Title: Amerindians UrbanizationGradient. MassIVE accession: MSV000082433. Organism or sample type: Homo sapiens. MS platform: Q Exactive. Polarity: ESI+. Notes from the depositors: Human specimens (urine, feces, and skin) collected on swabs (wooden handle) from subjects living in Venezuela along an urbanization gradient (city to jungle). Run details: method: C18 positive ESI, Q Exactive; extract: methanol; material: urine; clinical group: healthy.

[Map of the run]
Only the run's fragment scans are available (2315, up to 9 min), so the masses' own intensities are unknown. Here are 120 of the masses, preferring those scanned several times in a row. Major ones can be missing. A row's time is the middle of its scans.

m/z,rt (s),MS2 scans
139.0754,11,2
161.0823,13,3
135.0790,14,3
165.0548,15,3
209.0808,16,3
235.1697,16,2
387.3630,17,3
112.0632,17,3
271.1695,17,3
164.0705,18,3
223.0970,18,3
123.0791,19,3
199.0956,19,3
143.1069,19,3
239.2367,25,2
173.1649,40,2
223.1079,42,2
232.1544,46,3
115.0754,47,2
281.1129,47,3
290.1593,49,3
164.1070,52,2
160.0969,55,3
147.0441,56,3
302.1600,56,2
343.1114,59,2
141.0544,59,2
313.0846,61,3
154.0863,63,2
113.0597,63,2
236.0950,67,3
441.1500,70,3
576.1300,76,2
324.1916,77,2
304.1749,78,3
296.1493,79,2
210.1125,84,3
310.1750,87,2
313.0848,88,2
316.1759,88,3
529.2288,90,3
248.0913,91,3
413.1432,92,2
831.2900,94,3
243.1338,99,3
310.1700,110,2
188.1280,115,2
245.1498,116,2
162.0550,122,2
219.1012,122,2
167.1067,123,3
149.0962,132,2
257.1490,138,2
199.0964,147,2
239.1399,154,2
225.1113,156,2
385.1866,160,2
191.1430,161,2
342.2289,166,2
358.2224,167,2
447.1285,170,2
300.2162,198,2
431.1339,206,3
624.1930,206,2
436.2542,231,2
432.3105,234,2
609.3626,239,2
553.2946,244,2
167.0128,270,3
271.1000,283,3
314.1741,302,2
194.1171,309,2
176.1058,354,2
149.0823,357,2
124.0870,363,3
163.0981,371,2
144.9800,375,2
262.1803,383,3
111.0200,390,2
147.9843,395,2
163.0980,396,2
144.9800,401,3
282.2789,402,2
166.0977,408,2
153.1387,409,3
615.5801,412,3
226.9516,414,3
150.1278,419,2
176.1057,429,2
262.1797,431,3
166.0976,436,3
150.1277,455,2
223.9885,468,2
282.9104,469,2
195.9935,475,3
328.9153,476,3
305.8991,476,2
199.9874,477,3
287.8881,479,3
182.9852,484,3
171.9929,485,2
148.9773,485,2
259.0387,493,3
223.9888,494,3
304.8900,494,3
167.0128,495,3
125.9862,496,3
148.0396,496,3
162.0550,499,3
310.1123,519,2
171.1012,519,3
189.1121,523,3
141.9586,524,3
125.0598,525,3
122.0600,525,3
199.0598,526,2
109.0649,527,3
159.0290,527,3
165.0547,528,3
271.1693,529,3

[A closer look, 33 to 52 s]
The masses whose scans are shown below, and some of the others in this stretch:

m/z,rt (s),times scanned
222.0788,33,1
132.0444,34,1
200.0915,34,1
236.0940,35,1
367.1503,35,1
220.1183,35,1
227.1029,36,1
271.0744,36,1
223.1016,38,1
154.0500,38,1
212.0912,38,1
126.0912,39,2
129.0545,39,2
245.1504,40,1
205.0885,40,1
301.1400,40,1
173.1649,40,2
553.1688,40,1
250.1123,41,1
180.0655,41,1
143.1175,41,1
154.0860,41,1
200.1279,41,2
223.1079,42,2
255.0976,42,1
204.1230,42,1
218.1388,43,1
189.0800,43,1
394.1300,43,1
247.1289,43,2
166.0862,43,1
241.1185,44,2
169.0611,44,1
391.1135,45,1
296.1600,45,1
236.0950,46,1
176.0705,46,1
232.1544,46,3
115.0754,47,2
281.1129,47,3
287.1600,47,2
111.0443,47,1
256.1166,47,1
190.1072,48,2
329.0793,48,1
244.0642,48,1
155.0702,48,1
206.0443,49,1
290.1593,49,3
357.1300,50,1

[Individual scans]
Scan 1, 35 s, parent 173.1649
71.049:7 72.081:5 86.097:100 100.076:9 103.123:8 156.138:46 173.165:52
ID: Ion C9H21N2O+, likely [M+H]+ of C9H20N2O; structure open. Likely class: Carboximidic acids and derivatives.
Assigned peaks:
71.049 C4H7O+ loss of C5H14N2
72.081 C4H10N+ loss of C5H11NO
86.097 C5H12N+ loss of C4H9NO
100.076 C5H10NO+ loss of C4H11N
103.123 C5H15N2+ loss of C4H6O
156.138 C9H18NO+ loss of NH3
173.165 precursor
Structure candidates for C9H20N2O [M+H]+, most likely first:
N-(5-aminopentyl)butanamide, CCCC(=O)NCCCCCN (in silico), p=11%
N-(5-aminopentyl)-2-methylpropanamide, CC(C)C(=O)NCCCCCN, p=5%
other, p=84%

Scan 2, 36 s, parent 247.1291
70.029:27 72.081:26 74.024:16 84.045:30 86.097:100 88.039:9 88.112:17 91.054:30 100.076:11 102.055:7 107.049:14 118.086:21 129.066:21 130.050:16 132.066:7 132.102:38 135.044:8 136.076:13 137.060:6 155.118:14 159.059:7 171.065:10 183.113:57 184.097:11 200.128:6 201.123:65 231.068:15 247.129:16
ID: Ion C10H19N2O5+, likely [M+H]+ of C10H18N2O5; structure open.
Assigned peaks:
70.029 C3H4NO+ loss of C7H15NO4
72.081 C4H10N+ loss of C6H9NO5
74.024 C2H4NO2+ loss of C8H15NO3
84.045 C4H6NO+ loss of C6H13NO4
86.097 C5H12N+ loss of C5H7NO5
88.039 C3H6NO2+ loss of C7H13NO3
88.112 C5H14N+ loss of C5H5NO5
91.054 C7H7+
100.076 C5H10NO+ loss of C5H9NO4
102.055 C4H8NO2+ loss of C6H11NO3
107.049 C7H7O+
118.086 C5H12NO2+ loss of C5H7NO3
129.066 C5H9N2O2+ loss of C5H10O3
130.050 C5H8NO3+ loss of C5H11NO2
132.066 C5H10NO3+ loss of C5H9NO2
132.102 C6H14NO2+ loss of C4H5NO3
135.044 C8H7O2+
136.076 C8H10NO+
137.060 C8H9O2+
155.118 C8H15N2O+ loss of C2H4O4
171.065 C8H11O4+ loss of C2H8N2O
183.113 C9H15N2O2+ loss of CH2O2 + H2O
184.097 C9H14NO3+ loss of CH5NO2
201.123 C9H17N2O3+ loss of CH2O2
247.129 precursor
Structure candidates for C10H18N2O5 [M+H]+, most likely first:
beta-Asp-Ile, CCC(C)C(NC(=O)CC(N)C(=O)O)C(=O)O, p=6%
Asp-Ile, CCC(C)C(NC(=O)C(N)CC(=O)O)C(=O)O, p=5%
aspartylleucine, CC(C)CC(NC(=O)C(N)CC(=O)O)C(=O)O, p=5%
other, p=84%

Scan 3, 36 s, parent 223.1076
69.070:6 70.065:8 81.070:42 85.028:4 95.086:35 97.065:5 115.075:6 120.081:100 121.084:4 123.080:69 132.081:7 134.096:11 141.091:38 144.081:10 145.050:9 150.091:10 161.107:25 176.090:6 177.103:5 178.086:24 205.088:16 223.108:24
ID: Composition C11H15N2O3+; not identified further.
Assigned peaks:
69.070 C5H9+ loss of C6H6N2O3
70.065 C4H8N+ loss of C7H7NO3
81.070 C6H9+ loss of C5H6N2O3
85.028 C4H5O2+ loss of C7H10N2O
95.086 C7H11+ loss of C4H4N2O3
97.065 C6H9O+ loss of C5H6N2O2
115.075 C6H11O2+ loss of C5H4N2O
120.081 C8H10N+ loss of C3H5NO3
123.080 C8H11O+ loss of C3H4N2O2
132.081 C9H10N+ loss of C2H5NO3
134.096 C9H12N+ loss of C2H3NO3
141.091 C8H13O2+ loss of C3H2N2O
144.081 C10H10N+ loss of CH5NO3
150.091 C9H12NO+ loss of C2H3NO2
161.107 C10H13N2+ loss of CH2O3
177.103 C10H13N2O+ loss of CH2O2
178.086 C10H12NO2+ loss of CH3NO
223.108 precursor

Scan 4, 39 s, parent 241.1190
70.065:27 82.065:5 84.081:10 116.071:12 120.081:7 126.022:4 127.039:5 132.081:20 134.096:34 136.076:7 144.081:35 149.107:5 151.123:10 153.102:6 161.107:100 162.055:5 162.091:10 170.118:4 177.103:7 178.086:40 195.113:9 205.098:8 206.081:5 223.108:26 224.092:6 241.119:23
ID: Ion C11H17N2O4+, likely [M+H]+ of C11H16N2O4; structure open.
Assigned peaks:
70.065 C4H8N+ loss of C7H9NO4
82.065 C5H8N+ loss of C6H9NO4
84.081 C5H10N+ loss of C6H7NO4
116.071 C5H10NO2+ loss of C6H7NO2
120.081 C8H10N+ loss of C3H7NO4
127.039 C6H7O3+ loss of C5H10N2O
132.081 C9H10N+ loss of C2H7NO4
134.096 C9H12N+ loss of C2H5NO4
136.076 C8H10NO+ loss of C3H7NO3
144.081 C10H10N+
149.107 C9H13N2+ loss of C2H4O4
151.123 C9H15N2+ loss of C2H2O4
153.102 C8H13N2O+ loss of C3H4O3
161.107 C10H13N2+ loss of CH4O4
162.055 C9H8NO2+
162.091 C10H12NO+ loss of CH5NO3
170.118 C9H16NO2+ loss of C2HNO2
177.103 C10H13N2O+ loss of CH2O2 + H2O
178.086 C10H12NO2+ loss of CH5NO2
195.113 C10H15N2O2+ loss of CH2O2
205.098 C11H13N2O2+ loss of 2 H2O
206.081 C11H12NO3+ loss of H2O + NH3
223.108 C11H15N2O3+ loss of H2O
224.092 C11H14NO4+ loss of NH3
241.119 precursor

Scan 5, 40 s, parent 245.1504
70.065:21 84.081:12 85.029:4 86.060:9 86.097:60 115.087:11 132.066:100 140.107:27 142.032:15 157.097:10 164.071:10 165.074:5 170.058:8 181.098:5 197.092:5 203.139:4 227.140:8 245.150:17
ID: Ion C11H21N2O4+, likely [M+H]+ of C11H20N2O4; structure open. Likely class: Carboxylic acids and derivatives.
Assigned peaks:
70.065 C4H8N+ loss of C7H13NO4
84.081 C5H10N+ loss of C6H11NO4
85.029 C4H5O2+ loss of C7H16N2O2
86.060 C4H8NO+ loss of C7H13NO3
86.097 C5H12N+ loss of C6H9NO4
115.087 C5H11N2O+ loss of C6H10O3
132.066 C5H10NO3+ loss of C6H11NO
140.107 C8H14NO+ loss of C3H7NO3
157.097 C7H13N2O2+ loss of C4H8O2
164.071 C9H10NO2+
181.098 C9H13N2O2+
197.092 C9H13N2O3+
203.139 C9H19N2O3+ loss of C2H2O
227.140 C11H19N2O3+ loss of H2O
245.150 precursor
Structure candidates for C11H20N2O4 [M+H]+, most likely first:
CC(C)CC(N)C(=O)N1CC(O)CC1C(=O)O, p=15%
isoleucyl-hydroxyproline, CCC(C)C(N)C(=O)N1CC(O)CC1C(=O)O, p=11%
other, p=74%

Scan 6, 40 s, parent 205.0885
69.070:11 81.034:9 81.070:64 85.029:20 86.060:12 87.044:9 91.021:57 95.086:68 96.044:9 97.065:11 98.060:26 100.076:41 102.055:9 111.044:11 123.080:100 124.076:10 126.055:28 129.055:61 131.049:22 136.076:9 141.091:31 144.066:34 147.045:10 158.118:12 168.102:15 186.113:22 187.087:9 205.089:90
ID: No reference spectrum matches. No confident formula. Small ions: 158.118 C8H16NO2+, 141.091 C8H13O2+, 129.055 C6H9O3+, 97.065 C6H9O+, 95.086 C7H11+, 87.044 C4H7O2+, 85.029 C4H5O2+, 81.070 C6H9+, 69.070 C5H9+.

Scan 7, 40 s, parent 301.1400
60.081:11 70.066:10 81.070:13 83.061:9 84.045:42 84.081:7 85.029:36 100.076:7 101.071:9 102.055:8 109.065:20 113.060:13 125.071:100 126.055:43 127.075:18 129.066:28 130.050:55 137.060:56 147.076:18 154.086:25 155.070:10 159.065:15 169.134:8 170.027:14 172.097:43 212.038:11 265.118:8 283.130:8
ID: Ion C13H21N2O6+, likely [M+H]+ of C13H20N2O6; structure open. Likely class: Carboxylic acids and derivatives.
Assigned peaks:
60.081 C3H10N+
70.066 C4H8N+
81.070 C6H9+
83.061 C4H7N2+
84.045 C4H6NO+
84.081 C5H10N+
85.029 C4H5O2+
100.076 C5H10NO+
101.071 C4H9N2O+
102.055 C4H8NO2+ loss of C9H13NO4
109.065 C7H9O+ loss of C6H12N2O5
113.060 C6H9O2+ loss of C7H12N2O4
125.071 C6H9N2O+ loss of C7H12O5
126.055 C6H8NO2+ loss of C7H13NO4
127.075 C7H11O2+ loss of C6H10N2O4
129.066 C5H9N2O2+ loss of C8H12O4
130.050 C5H8NO3+ loss of C8H13NO3
137.060 C8H9O2+ loss of C5H12N2O4
147.076 C5H11N2O3+ loss of C8H10O3
154.086 C8H12NO2+ loss of C5H9NO4
155.070 C8H11O3+ loss of C5H10N2O3
159.065 C7H11O4+ loss of C6H10N2O2
169.134 C9H17N2O+ loss of C4H4O5
172.097 C8H14NO3+ loss of C5H7NO3
265.118 C13H17N2O4+ loss of 2 H2O
283.130 C13H19N2O5+ loss of H2O

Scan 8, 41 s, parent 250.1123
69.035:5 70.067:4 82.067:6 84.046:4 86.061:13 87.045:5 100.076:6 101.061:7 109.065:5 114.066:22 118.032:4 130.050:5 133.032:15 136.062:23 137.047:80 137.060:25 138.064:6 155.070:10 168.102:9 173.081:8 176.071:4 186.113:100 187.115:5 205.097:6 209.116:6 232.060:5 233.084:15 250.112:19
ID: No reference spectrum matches. No confident formula. Small ions: 136.062 C5H6N5+, 100.076 C5H10NO+. Commonly read as 136.062 (protonated adenine), though other structures fit.

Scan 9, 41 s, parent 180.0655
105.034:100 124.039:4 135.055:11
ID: Composition C9H10NO3+; not identified further. Likely class: Benzene and substituted derivatives.
Assigned peaks:
105.034 C7H5O+ loss of C2H5NO2
124.039 C6H6NO2+ loss of C3H4O

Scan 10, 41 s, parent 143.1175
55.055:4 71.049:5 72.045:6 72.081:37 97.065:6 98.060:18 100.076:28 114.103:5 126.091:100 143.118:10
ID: Composition C7H15N2O+; not identified further. May be an in-source fragment.
Assigned peaks:
55.055 C4H7+ loss of C3H8N2O
71.049 C4H7O+ loss of C3H8N2
72.045 C3H6NO+ loss of C4H9N
72.081 C4H10N+ loss of C3H5NO
97.065 C6H9O+ loss of CH6N2
98.060 C5H8NO+ loss of C2H7N
100.076 C5H10NO+ loss of C2H5N
126.091 C7H12NO+ loss of NH3
143.118 precursor

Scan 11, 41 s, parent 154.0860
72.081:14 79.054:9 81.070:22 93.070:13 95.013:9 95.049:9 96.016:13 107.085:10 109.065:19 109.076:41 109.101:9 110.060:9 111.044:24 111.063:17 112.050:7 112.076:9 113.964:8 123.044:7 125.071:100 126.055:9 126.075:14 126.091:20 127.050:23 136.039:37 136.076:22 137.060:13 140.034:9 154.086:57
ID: Composition C8H12NO2+; not identified further.

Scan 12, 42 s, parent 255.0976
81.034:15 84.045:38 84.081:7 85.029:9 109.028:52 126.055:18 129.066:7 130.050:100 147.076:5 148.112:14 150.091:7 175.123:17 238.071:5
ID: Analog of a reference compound (CC=CC=CC(=O)NC(CCC(N)=O)C(=O)O); mass difference +13.9793, +O -H2. (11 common, 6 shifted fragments) Ion C11H15N2O5+, neutral C11H14N2O5. The link is tentative.
Assigned peaks:
81.034 C5H5O+ loss of C6H10N2O4
84.045 C4H6NO+ loss of C7H9NO4
85.029 C4H5O2+ loss of C7H10N2O3
109.028 C6H5O2+ loss of C5H10N2O3
126.055 C6H8NO2+ loss of C5H7NO3
129.066 C5H9N2O2+ loss of C6H6O3
130.050 C5H8NO3+ loss of C6H7NO2
147.076 C5H11N2O3+ loss of C6H4O2
238.071 C11H12NO5+ loss of NH3

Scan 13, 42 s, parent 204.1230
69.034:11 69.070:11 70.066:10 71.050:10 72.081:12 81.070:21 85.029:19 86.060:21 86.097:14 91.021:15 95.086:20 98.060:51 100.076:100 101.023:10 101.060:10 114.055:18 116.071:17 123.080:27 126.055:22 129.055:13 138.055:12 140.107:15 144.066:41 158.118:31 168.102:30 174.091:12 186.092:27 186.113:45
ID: Composition C9H18NO4+; not identified further.
Assigned peaks:
69.034 C4H5O+ loss of C5H13NO3
69.070 C5H9+ loss of C4H9NO4
70.066 C4H8N+ loss of C5H10O4
71.050 C4H7O+ loss of C5H11NO3
72.081 C4H10N+ loss of C5H8O4
81.070 C6H9+ loss of C3H9NO4
85.029 C4H5O2+ loss of C5H13NO2
86.060 C4H8NO+ loss of C5H10O3
86.097 C5H12N+ loss of C4H6O4
95.086 C7H11+ loss of C2H7NO4
98.060 C5H8NO+ loss of C4H10O3
100.076 C5H10NO+ loss of C4H8O3
101.023 C4H5O3+ loss of C5H13NO
101.060 C5H9O2+ loss of C4H9NO2
114.055 C5H8NO2+ loss of C4H10O2
116.071 C5H10NO2+ loss of C4H8O2
123.080 C8H11O+
126.055 C6H8NO2+
129.055 C6H9O3+ loss of C3H9NO
138.055 C7H8NO2+
140.107 C8H14NO+ loss of CH2O2 + H2O
144.066 C6H10NO3+ loss of C3H8O
158.118 C8H16NO2+ loss of CH2O2
168.102 C9H14NO2+ loss of 2 H2O
186.113 C9H16NO3+ loss of H2O

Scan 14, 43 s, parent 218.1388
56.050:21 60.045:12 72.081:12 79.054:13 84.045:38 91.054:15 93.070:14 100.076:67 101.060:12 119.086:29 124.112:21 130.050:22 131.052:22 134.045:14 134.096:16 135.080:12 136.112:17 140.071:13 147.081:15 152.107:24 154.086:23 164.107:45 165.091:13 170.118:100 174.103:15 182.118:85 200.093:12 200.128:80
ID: Composition C10H20NO4+; not identified further.
Assigned peaks:
56.050 C3H6N+ loss of C7H14O4
60.045 C2H6NO+ loss of C8H14O3
72.081 C4H10N+ loss of C6H10O4
79.054 C6H7+
84.045 C4H6NO+ loss of C6H14O3
91.054 C7H7+
93.070 C7H9+
100.076 C5H10NO+ loss of C5H10O3
101.060 C5H9O2+ loss of C5H11NO2
119.086 C9H11+
124.112 C8H14N+ loss of C2H6O4
130.050 C5H8NO3+ loss of C5H12O
134.045 C4H8NO4+ loss of C6H12
134.096 C9H12N+
135.080 C9H11O+
136.112 C9H14N+
140.071 C7H10NO2+
147.081 C10H11O+
152.107 C9H14NO+
154.086 C8H12NO2+
164.107 C10H14NO+ loss of 3 H2O
165.091 C10H13O2+ loss of 2 H2O + NH3
170.118 C9H16NO2+ loss of CH4O2
182.118 C10H16NO2+ loss of 2 H2O
200.128 C10H18NO3+ loss of H2O

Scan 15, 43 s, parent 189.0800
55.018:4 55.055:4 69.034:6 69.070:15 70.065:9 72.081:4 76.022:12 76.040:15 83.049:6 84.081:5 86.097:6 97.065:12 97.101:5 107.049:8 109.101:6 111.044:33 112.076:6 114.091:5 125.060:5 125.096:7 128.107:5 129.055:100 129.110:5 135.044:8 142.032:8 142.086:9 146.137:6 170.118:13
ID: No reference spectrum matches. No confident formula. Small ions: 142.086 C7H12NO2+, 125.096 C8H13O+, 114.091 C6H12NO+, 112.076 C6H10NO+, 109.101 C8H13+, 97.065 C6H9O+, 86.097 C5H12N+, 83.049 C5H7O+, 70.065 C4H8N+, 69.070 C5H9+, 69.034 C4H5O+.

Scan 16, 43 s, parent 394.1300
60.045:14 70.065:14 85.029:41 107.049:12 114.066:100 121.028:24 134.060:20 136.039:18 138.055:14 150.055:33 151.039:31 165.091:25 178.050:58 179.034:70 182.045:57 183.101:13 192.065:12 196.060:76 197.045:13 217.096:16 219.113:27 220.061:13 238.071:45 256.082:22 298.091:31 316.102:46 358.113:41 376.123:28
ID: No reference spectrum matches. No confident formula. Small ions: 138.055 C7H8NO2+, 114.066 C4H8N3O+, 107.049 C7H7O+, 85.029 C4H5O2+, 70.065 C4H8N+, 60.045 C2H6NO+.

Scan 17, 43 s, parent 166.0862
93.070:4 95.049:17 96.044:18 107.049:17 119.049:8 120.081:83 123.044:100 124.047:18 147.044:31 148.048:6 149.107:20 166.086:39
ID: Composition C9H12NO2+; not identified further.
Assigned peaks:
93.070 C7H9+ loss of C2H3NO2
95.049 C6H7O+ loss of C3H5NO
96.044 C5H6NO+ loss of C4H6O
107.049 C7H7O+ loss of C2H5NO
119.049 C8H7O+ loss of CH5NO
120.081 C8H10N+ loss of CH2O2
123.044 C7H7O2+ loss of C2H5N
166.086 precursor

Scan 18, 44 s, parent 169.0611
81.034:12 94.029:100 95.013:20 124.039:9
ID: Ion C7H9N2O3+, likely [M+H]+ of C7H8N2O3; structure open.
Assigned peaks:
81.034 C5H5O+ loss of C2H4N2O2
94.029 C5H4NO+ loss of C2H5NO2
95.013 C5H3O2+ loss of C2H6N2O
124.039 C6H6NO2+ loss of CH3NO

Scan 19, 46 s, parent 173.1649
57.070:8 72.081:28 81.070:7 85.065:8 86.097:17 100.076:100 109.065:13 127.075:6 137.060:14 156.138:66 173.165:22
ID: Ion C9H21N2O+, likely [M+H]+ of C9H20N2O; structure open.
Assigned peaks:
57.070 C4H9+ loss of C5H12N2O
72.081 C4H10N+ loss of C5H11NO
81.070 C6H9+
85.065 C5H9O+ loss of C4H12N2
86.097 C5H12N+ loss of C4H9NO
100.076 C5H10NO+ loss of C4H11N
156.138 C9H18NO+ loss of NH3
173.165 precursor

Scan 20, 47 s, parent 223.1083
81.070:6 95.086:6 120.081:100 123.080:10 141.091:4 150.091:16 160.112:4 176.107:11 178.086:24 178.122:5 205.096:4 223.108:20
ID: Composition C11H15N2O3+; not identified further.
Assigned peaks:
81.070 C6H9+ loss of C5H6N2O3
95.086 C7H11+ loss of C4H4N2O3
120.081 C8H10N+ loss of C3H5NO3
123.080 C8H11O+ loss of C3H4N2O2
141.091 C8H13O2+ loss of C3H2N2O
150.091 C9H12NO+ loss of C2H3NO2
178.086 C10H12NO2+ loss of CH3NO
223.108 precursor

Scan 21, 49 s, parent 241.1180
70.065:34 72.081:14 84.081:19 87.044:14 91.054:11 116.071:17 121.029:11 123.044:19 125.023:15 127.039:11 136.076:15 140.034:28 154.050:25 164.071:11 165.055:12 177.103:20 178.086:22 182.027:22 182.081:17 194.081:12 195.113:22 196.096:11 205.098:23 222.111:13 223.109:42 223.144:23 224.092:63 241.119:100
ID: Composition C11H17N2O4+; not identified further.
Assigned peaks:
70.065 C4H8N+ loss of C7H9NO4
72.081 C4H10N+ loss of C7H7NO4
84.081 C5H10N+ loss of C6H7NO4
87.044 C4H7O2+ loss of C7H10N2O2
91.054 C7H7+ loss of C4H10N2O4
116.071 C5H10NO2+ loss of C6H7NO2
121.029 C7H5O2+ loss of C4H12N2O2
123.044 C7H7O2+ loss of C4H10N2O2
125.023 C6H5O3+ loss of C5H12N2O
127.039 C6H7O3+ loss of C5H10N2O
136.076 C8H10NO+ loss of C3H7NO3
140.034 C6H6NO3+ loss of C5H11NO
154.050 C7H8NO3+ loss of C4H9NO
164.071 C9H10NO2+ loss of C2H7NO2
165.055 C9H9O3+ loss of C2H8N2O
177.103 C10H13N2O+ loss of CH2O2 + H2O
178.086 C10H12NO2+ loss of CH5NO2
182.081 C9H12NO3+ loss of C2H5NO
194.081 C10H12NO3+ loss of CH5NO
195.113 C10H15N2O2+ loss of CH2O2
196.096 C10H14NO3+ loss of CH3NO
205.098 C11H13N2O2+ loss of 2 H2O
224.092 C11H14NO4+ loss of NH3
241.119 precursor

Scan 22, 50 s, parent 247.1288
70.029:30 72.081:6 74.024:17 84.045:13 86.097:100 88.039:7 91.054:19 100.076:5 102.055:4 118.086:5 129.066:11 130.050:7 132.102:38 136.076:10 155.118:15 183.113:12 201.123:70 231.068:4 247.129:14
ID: Ion C10H19N2O5+, likely [M+H]+ of C10H18N2O5; structure open.
Assigned peaks:
70.029 C3H4NO+ loss of C7H15NO4
72.081 C4H10N+ loss of C6H9NO5
74.024 C2H4NO2+ loss of C8H15NO3
84.045 C4H6NO+ loss of C6H13NO4
86.097 C5H12N+ loss of C5H7NO5
88.039 C3H6NO2+ loss of C7H13NO3
91.054 C7H7+
100.076 C5H10NO+ loss of C5H9NO4
102.055 C4H8NO2+ loss of C6H11NO3
118.086 C5H12NO2+ loss of C5H7NO3
129.066 C5H9N2O2+ loss of C5H10O3
130.050 C5H8NO3+ loss of C5H11NO2
132.102 C6H14NO2+ loss of C4H5NO3
136.076 C8H10NO+
155.118 C8H15N2O+ loss of C2H4O4
183.113 C9H15N2O2+ loss of CH2O2 + H2O
201.123 C9H17N2O3+ loss of CH2O2
247.129 precursor
Structure candidates for C10H18N2O5 [M+H]+, most likely first:
beta-Aspartylleucine, CC(C)CC(NC(=O)CC(N)C(=O)O)C(=O)O, p=43%
Asp-Ile, CCC(C)C(NC(=O)C(N)CC(=O)O)C(=O)O, p=3%
other, p=54%

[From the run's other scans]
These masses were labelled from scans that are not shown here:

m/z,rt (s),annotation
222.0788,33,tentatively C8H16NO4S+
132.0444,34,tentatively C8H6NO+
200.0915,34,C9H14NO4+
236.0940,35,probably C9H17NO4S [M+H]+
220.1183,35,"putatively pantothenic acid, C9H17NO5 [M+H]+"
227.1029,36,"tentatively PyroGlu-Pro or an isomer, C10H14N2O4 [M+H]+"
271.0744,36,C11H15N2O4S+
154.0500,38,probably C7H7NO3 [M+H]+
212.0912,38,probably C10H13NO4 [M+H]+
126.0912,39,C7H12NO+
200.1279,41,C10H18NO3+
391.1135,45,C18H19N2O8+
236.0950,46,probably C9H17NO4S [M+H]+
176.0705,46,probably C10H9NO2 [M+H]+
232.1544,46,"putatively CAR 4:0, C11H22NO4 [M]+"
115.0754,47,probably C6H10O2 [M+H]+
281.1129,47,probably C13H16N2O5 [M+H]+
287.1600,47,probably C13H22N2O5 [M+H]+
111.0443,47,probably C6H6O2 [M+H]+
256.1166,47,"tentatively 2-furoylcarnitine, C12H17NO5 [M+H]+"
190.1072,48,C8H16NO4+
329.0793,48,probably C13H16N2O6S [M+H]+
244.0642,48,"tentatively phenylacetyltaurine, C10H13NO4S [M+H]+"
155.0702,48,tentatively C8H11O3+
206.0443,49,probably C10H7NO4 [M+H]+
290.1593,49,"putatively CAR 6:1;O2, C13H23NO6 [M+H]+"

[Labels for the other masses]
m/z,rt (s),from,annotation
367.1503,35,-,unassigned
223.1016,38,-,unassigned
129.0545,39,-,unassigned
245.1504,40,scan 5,probably C11H20N2O4 [M+H]+
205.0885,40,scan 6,unassigned
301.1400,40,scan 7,probably C13H20N2O6 [M+H]+
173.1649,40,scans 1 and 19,probably C9H20N2O [M+H]+
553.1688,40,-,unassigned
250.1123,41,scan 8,unassigned
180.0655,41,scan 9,C9H10NO3+
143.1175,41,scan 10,C7H15N2O+
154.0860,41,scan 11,probably C8H12NO2+
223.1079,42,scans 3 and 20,C11H15N2O3+
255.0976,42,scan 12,C11H15N2O5+
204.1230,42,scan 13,C9H18NO4+
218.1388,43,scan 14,C10H20NO4+
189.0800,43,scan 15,unassigned
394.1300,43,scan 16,unassigned
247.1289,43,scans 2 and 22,probably C10H18N2O5 [M+H]+
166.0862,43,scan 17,C9H12NO2+
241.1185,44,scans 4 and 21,probably C11H16N2O4 [M+H]+
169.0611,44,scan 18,probably C7H8N2O3 [M+H]+
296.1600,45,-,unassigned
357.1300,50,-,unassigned